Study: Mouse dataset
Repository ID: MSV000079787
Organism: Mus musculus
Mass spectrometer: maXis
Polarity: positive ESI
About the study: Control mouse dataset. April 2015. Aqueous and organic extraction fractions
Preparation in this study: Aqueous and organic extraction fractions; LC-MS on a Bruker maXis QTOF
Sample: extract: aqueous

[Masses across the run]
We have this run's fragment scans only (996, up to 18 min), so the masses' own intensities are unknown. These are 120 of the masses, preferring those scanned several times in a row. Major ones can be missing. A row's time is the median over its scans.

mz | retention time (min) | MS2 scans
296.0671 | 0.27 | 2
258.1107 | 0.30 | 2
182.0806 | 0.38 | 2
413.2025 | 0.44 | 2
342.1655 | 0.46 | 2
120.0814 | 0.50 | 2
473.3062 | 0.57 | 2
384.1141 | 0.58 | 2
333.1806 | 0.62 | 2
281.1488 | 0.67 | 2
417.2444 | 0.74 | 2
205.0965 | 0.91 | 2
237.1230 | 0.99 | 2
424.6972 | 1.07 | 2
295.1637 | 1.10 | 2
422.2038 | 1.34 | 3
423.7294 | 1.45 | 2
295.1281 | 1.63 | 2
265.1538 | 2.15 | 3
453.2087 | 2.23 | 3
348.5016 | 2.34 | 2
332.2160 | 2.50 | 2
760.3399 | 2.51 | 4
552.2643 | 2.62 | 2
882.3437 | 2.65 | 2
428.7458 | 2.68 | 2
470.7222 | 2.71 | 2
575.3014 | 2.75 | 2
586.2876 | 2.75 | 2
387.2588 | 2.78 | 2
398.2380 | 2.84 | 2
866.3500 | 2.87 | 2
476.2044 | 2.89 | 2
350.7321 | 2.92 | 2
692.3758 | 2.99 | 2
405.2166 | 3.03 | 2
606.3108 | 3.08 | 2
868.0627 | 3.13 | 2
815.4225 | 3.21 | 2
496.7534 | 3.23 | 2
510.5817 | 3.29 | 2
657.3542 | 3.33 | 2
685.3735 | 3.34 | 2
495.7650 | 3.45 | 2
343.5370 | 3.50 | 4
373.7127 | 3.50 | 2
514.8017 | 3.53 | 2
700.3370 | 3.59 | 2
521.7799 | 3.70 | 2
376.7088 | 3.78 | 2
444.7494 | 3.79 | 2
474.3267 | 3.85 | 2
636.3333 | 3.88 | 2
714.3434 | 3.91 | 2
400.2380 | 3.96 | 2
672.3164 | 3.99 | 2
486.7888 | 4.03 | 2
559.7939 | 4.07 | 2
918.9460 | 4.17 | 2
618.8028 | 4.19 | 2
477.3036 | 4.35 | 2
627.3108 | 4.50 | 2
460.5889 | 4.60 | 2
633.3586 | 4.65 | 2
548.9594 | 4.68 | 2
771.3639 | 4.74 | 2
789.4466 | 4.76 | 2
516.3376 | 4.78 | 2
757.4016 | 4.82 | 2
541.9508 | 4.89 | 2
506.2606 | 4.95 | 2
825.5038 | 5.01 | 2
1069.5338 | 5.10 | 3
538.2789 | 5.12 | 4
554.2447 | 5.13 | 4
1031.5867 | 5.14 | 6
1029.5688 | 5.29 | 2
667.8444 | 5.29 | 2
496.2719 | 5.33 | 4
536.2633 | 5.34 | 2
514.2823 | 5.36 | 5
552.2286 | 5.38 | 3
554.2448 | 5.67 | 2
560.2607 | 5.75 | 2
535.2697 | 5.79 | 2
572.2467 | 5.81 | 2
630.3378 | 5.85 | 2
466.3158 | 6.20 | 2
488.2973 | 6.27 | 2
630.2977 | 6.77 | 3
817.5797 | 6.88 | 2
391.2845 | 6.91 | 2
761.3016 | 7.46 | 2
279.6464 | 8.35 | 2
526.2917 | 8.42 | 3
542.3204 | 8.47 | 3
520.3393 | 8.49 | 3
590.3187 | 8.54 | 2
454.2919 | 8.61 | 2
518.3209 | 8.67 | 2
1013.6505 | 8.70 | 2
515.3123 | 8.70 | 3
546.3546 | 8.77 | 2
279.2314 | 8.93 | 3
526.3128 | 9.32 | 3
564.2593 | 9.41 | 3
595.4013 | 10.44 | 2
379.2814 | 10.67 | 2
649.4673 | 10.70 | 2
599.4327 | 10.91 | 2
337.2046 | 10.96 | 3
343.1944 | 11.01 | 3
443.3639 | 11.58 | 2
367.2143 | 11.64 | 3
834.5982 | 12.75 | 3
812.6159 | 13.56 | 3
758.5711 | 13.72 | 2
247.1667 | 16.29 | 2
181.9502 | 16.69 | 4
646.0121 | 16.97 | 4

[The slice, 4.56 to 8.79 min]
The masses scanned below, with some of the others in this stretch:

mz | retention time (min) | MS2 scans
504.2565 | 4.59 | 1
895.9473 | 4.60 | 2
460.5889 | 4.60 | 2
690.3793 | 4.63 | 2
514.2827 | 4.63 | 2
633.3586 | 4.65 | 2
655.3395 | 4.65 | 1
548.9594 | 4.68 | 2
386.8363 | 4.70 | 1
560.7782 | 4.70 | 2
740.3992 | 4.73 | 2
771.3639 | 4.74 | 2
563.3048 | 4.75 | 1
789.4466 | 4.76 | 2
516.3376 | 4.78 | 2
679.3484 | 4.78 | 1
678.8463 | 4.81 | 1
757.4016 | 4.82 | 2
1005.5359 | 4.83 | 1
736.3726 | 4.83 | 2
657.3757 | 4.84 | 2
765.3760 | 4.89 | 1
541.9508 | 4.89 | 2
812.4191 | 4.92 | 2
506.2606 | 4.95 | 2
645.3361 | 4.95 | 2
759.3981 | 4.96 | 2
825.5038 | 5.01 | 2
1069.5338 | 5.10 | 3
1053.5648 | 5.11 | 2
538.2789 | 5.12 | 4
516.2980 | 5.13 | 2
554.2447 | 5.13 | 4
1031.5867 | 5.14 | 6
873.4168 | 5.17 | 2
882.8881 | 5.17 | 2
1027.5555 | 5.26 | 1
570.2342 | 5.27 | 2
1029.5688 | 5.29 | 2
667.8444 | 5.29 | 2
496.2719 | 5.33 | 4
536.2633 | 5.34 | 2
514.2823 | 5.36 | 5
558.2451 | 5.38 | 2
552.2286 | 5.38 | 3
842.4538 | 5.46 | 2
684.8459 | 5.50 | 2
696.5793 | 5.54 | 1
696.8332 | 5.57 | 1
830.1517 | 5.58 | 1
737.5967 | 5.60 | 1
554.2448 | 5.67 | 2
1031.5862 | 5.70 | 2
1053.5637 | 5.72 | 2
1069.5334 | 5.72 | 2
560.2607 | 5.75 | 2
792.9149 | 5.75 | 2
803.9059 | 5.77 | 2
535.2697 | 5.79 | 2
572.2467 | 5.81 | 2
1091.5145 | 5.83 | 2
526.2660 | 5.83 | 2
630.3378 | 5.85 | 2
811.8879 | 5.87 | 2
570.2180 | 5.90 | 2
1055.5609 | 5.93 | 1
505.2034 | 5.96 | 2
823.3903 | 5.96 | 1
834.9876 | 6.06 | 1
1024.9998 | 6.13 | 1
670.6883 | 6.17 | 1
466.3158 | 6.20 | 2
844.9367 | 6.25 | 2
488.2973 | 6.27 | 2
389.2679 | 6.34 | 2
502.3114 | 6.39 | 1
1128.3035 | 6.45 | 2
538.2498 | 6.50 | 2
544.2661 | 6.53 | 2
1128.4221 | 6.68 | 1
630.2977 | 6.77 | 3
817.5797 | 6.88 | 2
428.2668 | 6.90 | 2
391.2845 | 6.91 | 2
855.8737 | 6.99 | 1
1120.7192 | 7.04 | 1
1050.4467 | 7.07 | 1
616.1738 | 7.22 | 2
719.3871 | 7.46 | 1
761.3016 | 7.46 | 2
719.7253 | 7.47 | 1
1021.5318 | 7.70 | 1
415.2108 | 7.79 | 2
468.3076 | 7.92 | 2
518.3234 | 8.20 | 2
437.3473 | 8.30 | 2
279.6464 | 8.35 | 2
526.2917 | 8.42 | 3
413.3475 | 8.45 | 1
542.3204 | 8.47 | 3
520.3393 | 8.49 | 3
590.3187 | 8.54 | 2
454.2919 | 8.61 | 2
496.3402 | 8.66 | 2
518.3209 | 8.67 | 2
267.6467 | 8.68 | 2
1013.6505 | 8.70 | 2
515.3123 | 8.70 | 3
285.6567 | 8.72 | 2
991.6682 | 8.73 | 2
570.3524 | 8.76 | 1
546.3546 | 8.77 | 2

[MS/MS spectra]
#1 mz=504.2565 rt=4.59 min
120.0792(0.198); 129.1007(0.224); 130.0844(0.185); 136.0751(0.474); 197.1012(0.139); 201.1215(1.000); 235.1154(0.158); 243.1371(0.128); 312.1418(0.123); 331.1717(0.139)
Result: Small ions: 136.0751 C8H10NO+.

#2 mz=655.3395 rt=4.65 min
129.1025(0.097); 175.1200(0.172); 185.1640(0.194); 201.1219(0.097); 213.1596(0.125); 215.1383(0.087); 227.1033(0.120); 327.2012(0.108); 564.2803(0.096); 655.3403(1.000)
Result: Ion C31H48N6NaO8+, likely [M+Na]+ of C31H48N6O8; structure open. Another ion of the same compound would help confirm this.
Peak assignments:
  655.3403 C31H48N6NaO8+ precursor
  564.2803 C30H38N5O6+
  201.1219 C9H17N2O3+
  185.1640 C10H21N2O+
  175.1200 C9H16N2Na+

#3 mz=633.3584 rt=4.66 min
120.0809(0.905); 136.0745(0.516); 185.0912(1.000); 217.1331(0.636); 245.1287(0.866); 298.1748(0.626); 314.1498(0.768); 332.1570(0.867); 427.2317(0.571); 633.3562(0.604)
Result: Appears at about the same time as scan 2, and together they fit one molecule, C31H48N6O8, as [M+Na]+ there and [M+H]+ here. The ion is then C31H49N6O8+.
Peak assignments:
  633.3562 C31H49N6O8+ precursor
  298.1748 C14H24N3O4+
  217.1331 C13H17N2O+
  185.0912 C8H13N2O3+
  136.0745 C8H10NO+

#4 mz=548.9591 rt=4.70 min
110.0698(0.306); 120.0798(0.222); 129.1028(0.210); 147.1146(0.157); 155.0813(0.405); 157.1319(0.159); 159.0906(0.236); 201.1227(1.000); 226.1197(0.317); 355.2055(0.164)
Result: Small ions: 159.0906 C10H11N2+, 110.0698 C5H8N3+.

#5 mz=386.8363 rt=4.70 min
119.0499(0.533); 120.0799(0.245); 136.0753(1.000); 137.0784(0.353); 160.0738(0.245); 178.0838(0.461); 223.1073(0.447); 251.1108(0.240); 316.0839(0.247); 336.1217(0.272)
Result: Small ions: 136.0753 C8H10NO+.

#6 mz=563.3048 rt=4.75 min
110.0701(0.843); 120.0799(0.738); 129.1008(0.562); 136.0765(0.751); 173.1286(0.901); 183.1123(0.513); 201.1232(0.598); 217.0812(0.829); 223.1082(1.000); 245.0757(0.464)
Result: Small ions: 110.0701 C5H8N3+.

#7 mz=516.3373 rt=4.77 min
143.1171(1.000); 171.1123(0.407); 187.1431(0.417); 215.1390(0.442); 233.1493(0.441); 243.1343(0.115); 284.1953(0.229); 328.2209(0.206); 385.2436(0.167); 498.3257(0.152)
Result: Ion C24H46N5O7+, likely [M+H]+ of C24H45N5O7; structure open.
Peak assignments:
  498.3257 C24H44N5O6+
  385.2436 C18H33N4O5+
  328.2209 C16H30N3O4+
  284.1953 C14H26N3O3+
  243.1343 C14H17N3O+•
  233.1493 C10H21N2O4+
  215.1390 C10H19N2O3+
  187.1431 C9H19N2O2+
  171.1123 C8H15N2O2+
  143.1171 C7H15N2O+

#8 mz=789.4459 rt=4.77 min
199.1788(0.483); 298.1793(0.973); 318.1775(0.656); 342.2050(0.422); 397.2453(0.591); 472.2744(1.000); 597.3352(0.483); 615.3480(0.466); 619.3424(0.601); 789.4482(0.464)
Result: Ion C38H61N8O10+, likely [M+H]+ of C38H60N8O10; structure open. This scan alone may not settle the call.
Peak assignments:
  789.4482 C38H61N8O10+ precursor
  472.2744 C21H38N5O7+
  342.2050 C21H28NO3+
  298.1793 C19H24NO2+
  199.1788 C11H23N2O+

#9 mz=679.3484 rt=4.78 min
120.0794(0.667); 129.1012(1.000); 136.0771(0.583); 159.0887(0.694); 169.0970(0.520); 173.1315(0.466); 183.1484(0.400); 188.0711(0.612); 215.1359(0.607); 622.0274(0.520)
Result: Small ions: 173.1315 C13H17+.

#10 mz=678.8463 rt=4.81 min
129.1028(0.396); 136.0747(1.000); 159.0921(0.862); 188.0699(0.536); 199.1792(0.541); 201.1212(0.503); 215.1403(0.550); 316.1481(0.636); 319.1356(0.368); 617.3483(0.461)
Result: No confident match or formula.

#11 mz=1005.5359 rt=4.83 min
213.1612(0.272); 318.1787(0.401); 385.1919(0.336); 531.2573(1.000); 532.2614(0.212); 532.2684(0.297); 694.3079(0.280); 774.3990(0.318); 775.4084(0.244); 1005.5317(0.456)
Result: Ion formula probably C50H73N10O12+.

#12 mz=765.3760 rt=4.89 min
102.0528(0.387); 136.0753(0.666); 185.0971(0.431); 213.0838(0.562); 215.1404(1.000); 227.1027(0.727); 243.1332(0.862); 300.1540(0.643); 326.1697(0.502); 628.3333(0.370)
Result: Small ions: 136.0753 C8H10NO+.

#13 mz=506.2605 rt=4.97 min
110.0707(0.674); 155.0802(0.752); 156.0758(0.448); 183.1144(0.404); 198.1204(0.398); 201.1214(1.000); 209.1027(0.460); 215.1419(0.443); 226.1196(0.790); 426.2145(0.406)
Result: Small ions: 156.0758 C6H10N3O2+.

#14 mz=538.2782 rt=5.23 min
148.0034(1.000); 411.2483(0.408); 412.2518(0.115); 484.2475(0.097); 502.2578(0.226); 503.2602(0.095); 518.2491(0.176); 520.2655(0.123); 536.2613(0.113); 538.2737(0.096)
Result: Composition C26H45NNaO7S+; not identified further.
Peak assignments:
  538.2737 C26H45NNaO7S+ precursor
  520.2655 C26H43NNaO6S+
  148.0034 C2H7NNaO3S+

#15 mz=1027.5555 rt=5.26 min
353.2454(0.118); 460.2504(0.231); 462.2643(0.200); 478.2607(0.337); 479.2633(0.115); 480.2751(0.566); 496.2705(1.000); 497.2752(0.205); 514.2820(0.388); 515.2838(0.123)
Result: Composition C52H87N2O14S2+; not identified further. Another ion of the same compound would help confirm this.
Peak assignments:
  462.2643 C26H40NO4S+

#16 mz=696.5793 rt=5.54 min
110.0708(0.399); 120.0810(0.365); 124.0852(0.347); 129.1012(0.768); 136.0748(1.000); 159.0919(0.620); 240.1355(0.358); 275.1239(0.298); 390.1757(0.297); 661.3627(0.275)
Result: Not annotated.

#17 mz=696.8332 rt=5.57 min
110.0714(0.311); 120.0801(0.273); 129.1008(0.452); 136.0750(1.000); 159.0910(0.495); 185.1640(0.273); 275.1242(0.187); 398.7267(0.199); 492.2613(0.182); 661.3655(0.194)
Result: Small ions: 159.0910 C10H11N2+, 136.0750 C8H10NO+.

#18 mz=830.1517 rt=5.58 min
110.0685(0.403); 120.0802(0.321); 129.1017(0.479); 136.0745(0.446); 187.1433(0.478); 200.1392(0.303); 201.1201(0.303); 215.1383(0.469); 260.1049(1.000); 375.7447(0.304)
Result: No confident match or formula.

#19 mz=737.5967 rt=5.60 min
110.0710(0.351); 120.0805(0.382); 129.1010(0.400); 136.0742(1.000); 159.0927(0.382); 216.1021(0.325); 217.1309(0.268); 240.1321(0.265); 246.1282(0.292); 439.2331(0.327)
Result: No annotation.

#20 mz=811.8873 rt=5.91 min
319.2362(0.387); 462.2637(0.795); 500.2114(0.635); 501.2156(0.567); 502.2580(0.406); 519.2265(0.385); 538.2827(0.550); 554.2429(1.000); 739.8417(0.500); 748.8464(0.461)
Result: No annotation.

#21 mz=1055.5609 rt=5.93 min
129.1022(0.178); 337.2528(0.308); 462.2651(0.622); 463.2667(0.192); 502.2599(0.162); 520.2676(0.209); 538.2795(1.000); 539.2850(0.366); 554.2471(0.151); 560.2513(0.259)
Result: Not annotated.

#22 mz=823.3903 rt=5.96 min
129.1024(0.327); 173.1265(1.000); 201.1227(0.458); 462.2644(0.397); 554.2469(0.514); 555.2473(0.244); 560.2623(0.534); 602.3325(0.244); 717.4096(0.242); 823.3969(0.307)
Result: No annotation.

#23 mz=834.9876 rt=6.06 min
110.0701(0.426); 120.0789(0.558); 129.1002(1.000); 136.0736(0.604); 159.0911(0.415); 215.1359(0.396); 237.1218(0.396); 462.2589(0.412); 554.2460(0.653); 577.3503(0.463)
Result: Small ions: 159.0911 C10H11N2+, 110.0701 C5H8N3+.

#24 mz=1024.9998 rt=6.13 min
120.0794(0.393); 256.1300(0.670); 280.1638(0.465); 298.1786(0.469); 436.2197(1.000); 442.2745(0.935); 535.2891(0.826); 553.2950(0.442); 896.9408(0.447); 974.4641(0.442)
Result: Unassigned.

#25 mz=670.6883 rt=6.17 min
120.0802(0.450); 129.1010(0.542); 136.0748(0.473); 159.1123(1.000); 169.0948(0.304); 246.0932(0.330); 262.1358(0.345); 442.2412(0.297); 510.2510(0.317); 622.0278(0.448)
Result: Unknown.

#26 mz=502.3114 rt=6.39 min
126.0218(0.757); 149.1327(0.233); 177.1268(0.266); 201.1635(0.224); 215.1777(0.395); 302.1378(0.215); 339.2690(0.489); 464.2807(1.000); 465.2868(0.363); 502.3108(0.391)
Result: No annotation.

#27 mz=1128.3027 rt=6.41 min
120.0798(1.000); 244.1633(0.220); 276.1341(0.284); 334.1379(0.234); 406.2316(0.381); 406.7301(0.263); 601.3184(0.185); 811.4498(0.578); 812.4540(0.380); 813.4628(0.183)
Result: Unknown.

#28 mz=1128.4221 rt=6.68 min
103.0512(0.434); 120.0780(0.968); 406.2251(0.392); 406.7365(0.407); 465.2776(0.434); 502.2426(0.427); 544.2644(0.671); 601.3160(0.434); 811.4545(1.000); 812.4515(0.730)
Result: Not annotated.

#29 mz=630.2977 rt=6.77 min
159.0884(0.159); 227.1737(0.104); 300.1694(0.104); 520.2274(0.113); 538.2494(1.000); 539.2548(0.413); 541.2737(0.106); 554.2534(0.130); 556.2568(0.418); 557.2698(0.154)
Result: Unknown.

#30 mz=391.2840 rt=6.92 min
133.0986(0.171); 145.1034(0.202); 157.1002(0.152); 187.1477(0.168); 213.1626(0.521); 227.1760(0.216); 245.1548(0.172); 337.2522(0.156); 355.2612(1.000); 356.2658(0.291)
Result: Ion C24H39O4+, likely [M+H-H2O]+ of C24H40O5; structure open.
Candidates, with the chance of each:
  3alpha,12alpha-Dihydroxy-5beta-chol-8-en-24-oic Acid, CC(CCC(=O)O)C1CCC2C3=C(CC(O)C21C)C1(C)CCC(O)CC1CC3 as [M+H]+: 16%
  cholic acid, CC(CCC(=O)O)C1CCC2C3C(O)CC4CC(O)CCC4(C)C3CC(O)C12C as [M+H-H2O]+: 10%
  avicholic acid, CC(CCC(=O)O)C1C(O)CC2C3C(O)CC4CC(O)CCC4(C)C3CCC21C as [M+H-H2O]+: 3%
  something else: 71%
Peak assignments:
  355.2612 C24H35O2+
  337.2522 C24H33O+
  213.1626 C16H21+
  187.1477 C14H19+
  157.1002 C12H13+

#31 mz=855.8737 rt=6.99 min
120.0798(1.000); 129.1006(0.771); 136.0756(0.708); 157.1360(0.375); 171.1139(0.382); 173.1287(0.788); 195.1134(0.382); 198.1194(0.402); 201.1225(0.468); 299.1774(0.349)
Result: Small ions: 136.0756 C8H10NO+.

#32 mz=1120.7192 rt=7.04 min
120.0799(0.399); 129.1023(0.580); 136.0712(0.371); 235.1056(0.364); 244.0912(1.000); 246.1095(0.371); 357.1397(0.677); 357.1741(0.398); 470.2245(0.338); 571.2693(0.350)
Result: Not annotated.

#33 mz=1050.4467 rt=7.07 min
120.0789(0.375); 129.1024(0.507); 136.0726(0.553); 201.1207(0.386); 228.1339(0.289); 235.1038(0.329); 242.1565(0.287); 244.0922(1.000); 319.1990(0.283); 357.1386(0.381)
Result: Not annotated.

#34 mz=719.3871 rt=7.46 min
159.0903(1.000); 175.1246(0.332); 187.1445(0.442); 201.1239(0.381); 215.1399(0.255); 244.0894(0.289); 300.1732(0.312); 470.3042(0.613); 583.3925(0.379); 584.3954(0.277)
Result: Small ions: 159.0903 C10H11N2+.

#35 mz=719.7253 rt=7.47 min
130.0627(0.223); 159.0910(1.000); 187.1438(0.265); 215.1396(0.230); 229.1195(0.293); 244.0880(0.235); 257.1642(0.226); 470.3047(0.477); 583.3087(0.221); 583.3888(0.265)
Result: Small ions: 159.0910 C10H11N2+.

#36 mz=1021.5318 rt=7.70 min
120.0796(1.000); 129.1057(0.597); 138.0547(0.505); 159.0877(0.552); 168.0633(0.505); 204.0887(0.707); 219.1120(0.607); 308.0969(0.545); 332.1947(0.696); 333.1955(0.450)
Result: Small ions: 138.0547 C7H8NO2+.

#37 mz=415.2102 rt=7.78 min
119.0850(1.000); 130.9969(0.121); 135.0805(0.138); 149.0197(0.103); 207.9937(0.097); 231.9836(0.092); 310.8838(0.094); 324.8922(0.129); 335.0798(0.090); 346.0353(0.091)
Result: Composition C24H31O6+; not identified further.
Peak assignments:
  135.0805 C9H11O+
  130.9969 C4H3O5+
  119.0850 C9H11+

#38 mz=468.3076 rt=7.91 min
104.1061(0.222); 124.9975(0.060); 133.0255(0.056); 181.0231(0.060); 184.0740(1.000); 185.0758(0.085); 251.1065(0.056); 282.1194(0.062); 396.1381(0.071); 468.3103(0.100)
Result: Composition C22H47NO7P+; not identified further.
Peak assignments:
  468.3103 C22H47NO7P+ precursor
  104.1061 C5H14NO+

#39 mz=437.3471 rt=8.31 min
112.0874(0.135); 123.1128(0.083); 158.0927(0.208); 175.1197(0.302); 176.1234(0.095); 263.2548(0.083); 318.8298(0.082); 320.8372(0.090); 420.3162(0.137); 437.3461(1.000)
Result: Composition C24H45N4O3+; not identified further. This scan alone may not settle the call.

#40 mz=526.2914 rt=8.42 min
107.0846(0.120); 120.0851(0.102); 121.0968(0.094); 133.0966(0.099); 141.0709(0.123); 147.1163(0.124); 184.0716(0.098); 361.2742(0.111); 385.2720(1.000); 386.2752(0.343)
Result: Composition C27H45NO7P+; not identified further.
Peak assignments:
  385.2720 C25H37O3+
  184.0716 C5H15NO4P+
  147.1163 C11H15+
  107.0846 C8H11+

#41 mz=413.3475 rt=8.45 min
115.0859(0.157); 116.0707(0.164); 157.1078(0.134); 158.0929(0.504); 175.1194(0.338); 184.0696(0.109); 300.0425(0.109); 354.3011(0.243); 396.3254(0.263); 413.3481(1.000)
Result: Likely C16:0 N-Acyl Arginine, CCCCCCCCCCCCCCCC(=O)NC(CCCN=C(N)N)C(=O)O or a close isomer (C22H44N4O3, [M+H]+).

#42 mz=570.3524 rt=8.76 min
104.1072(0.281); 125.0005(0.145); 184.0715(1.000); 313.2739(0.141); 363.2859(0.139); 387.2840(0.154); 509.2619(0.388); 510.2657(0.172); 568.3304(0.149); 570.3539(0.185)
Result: [M+H]+ of LPC 22:5, C30H52NO7P (rule-based lipid annotation).
Peak assignments:
  570.3539 C30H53NO7P+ precursor
  363.2859 C23H39O3+
  313.2739 C22H35N+•
  184.0715 C5H15NO4P+
  104.1072 C5H14NO+

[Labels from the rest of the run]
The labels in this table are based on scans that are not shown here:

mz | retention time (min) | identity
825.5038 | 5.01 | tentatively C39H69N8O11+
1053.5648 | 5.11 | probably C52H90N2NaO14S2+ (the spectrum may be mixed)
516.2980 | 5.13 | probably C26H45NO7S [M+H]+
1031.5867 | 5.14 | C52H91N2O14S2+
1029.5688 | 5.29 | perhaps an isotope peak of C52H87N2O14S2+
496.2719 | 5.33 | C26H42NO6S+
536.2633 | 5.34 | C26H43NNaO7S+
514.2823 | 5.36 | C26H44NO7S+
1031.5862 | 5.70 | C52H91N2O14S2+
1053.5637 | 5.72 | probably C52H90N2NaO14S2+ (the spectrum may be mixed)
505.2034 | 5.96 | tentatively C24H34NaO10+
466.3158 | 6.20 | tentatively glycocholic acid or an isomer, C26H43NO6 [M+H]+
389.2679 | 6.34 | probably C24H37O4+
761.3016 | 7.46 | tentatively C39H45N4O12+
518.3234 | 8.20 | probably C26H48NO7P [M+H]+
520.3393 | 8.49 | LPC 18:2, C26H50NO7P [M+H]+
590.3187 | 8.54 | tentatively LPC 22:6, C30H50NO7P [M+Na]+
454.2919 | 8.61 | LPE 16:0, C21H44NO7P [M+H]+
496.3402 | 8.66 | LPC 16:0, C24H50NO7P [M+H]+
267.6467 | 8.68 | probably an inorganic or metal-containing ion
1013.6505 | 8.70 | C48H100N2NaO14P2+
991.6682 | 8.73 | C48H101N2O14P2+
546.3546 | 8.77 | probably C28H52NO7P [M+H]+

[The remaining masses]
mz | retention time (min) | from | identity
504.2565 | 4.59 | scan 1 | unknown
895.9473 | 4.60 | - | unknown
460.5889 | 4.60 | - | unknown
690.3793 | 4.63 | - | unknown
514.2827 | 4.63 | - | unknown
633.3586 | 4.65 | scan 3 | probably C31H48N6O8 [M+H]+
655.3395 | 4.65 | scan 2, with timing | probably [M+Na]+ of the molecule that gives 633.3586 (C31H48N6O8)
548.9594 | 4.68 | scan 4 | unknown
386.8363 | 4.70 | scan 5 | unknown
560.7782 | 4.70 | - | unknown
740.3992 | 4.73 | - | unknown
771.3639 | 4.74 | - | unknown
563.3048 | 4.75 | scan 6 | unknown
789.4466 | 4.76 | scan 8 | probably C38H60N8O10 [M+H]+
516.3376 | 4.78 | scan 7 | probably C24H45N5O7 [M+H]+
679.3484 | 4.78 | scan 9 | unknown
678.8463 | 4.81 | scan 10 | unknown
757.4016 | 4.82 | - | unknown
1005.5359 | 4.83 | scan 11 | tentatively C50H73N10O12+
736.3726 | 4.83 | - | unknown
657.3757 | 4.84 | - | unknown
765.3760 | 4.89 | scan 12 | unknown
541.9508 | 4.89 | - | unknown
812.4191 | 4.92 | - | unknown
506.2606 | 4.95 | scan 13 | unknown
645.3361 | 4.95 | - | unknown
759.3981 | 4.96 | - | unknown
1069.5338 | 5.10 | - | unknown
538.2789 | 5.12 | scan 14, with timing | probably [M+Na]+ of the molecule that gives 516.2980 (C26H45NO7S)
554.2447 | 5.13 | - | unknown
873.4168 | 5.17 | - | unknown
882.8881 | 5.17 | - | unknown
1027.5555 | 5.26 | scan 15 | probably C52H87N2O14S2+
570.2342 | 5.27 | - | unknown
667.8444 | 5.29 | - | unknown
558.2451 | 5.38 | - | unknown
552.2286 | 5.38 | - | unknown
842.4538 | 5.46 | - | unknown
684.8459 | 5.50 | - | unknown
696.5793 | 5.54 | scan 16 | unknown
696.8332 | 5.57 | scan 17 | unknown
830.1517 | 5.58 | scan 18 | unknown
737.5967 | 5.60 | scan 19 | unknown
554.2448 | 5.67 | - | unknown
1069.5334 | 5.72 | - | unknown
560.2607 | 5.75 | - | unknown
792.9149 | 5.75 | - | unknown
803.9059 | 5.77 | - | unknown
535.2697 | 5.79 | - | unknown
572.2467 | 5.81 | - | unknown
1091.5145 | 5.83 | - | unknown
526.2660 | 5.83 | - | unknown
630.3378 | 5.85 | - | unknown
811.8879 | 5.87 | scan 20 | unknown
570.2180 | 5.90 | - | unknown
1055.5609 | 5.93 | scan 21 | unknown
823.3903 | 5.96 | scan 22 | unknown
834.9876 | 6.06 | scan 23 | unknown
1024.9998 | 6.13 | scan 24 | unknown
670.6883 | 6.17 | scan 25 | unknown
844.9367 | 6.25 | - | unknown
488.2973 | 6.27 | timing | probably [M+Na]+ of the molecule that gives 466.3158 (tentatively glycocholic acid or an isomer)
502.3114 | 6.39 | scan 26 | unknown
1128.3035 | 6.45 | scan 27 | unknown
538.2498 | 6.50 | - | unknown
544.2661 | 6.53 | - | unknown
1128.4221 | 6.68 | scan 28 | unknown
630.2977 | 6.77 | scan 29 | unknown
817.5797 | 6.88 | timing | probably [2M+H]+ of the molecule that gives 391.2845 (C24H40O5)
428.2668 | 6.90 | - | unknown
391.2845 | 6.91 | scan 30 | probably C24H40O5 [M+H-H2O]+
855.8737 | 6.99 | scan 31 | unknown
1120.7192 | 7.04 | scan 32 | unknown
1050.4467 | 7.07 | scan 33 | unknown
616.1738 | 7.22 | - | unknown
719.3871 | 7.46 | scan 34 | unknown
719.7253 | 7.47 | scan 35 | unknown
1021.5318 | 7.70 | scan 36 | unknown
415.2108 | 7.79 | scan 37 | C24H31O6+
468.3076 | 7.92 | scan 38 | C22H47NO7P+
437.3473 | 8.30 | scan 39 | probably C24H45N4O3+
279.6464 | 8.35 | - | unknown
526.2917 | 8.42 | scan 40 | C27H45NO7P+
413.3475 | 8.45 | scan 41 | likely C16:0 N-Acyl Arginine or an isomer, C22H44N4O3 [M+H]+
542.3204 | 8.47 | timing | probably [M+Na]+ of the molecule that gives 520.3393 (LPC 18:2)
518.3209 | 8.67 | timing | probably [M+Na]+ of the molecule that gives 496.3402 (LPC 16:0)
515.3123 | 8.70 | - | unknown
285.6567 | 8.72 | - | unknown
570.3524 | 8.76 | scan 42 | LPC 22:5, C30H52NO7P [M+H]+

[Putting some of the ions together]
- At 4.65 min, 2 masses probably come from one molecule, C31H48N6O8: 633.3586 [M+H]+ and 655.3395 [M+Na]+.
- At 5.13 min, 2 masses probably come from one molecule, C26H45NO7S: 516.2980 [M+H]+ and 538.2789 [M+Na]+.
- At 6.20 min, 2 masses probably come from one molecule, tentatively glycocholic acid or an isomer (C26H43NO6): 466.3158 [M+H]+ and 488.2973 [M+Na]+.
- At 6.91 min, 2 masses probably come from one molecule, C24H40O5: 391.2845 [M+H-H2O]+ and 817.5797 [2M+H]+.
- At 8.49 min, 2 masses probably come from one molecule, LPC 18:2 (C26H50NO7P): 520.3393 [M+H]+ and 542.3204 [M+Na]+.
- At 8.66 min, 2 masses probably come from one molecule, LPC 16:0 (C24H50NO7P): 496.3402 [M+H]+ and 518.3209 [M+Na]+.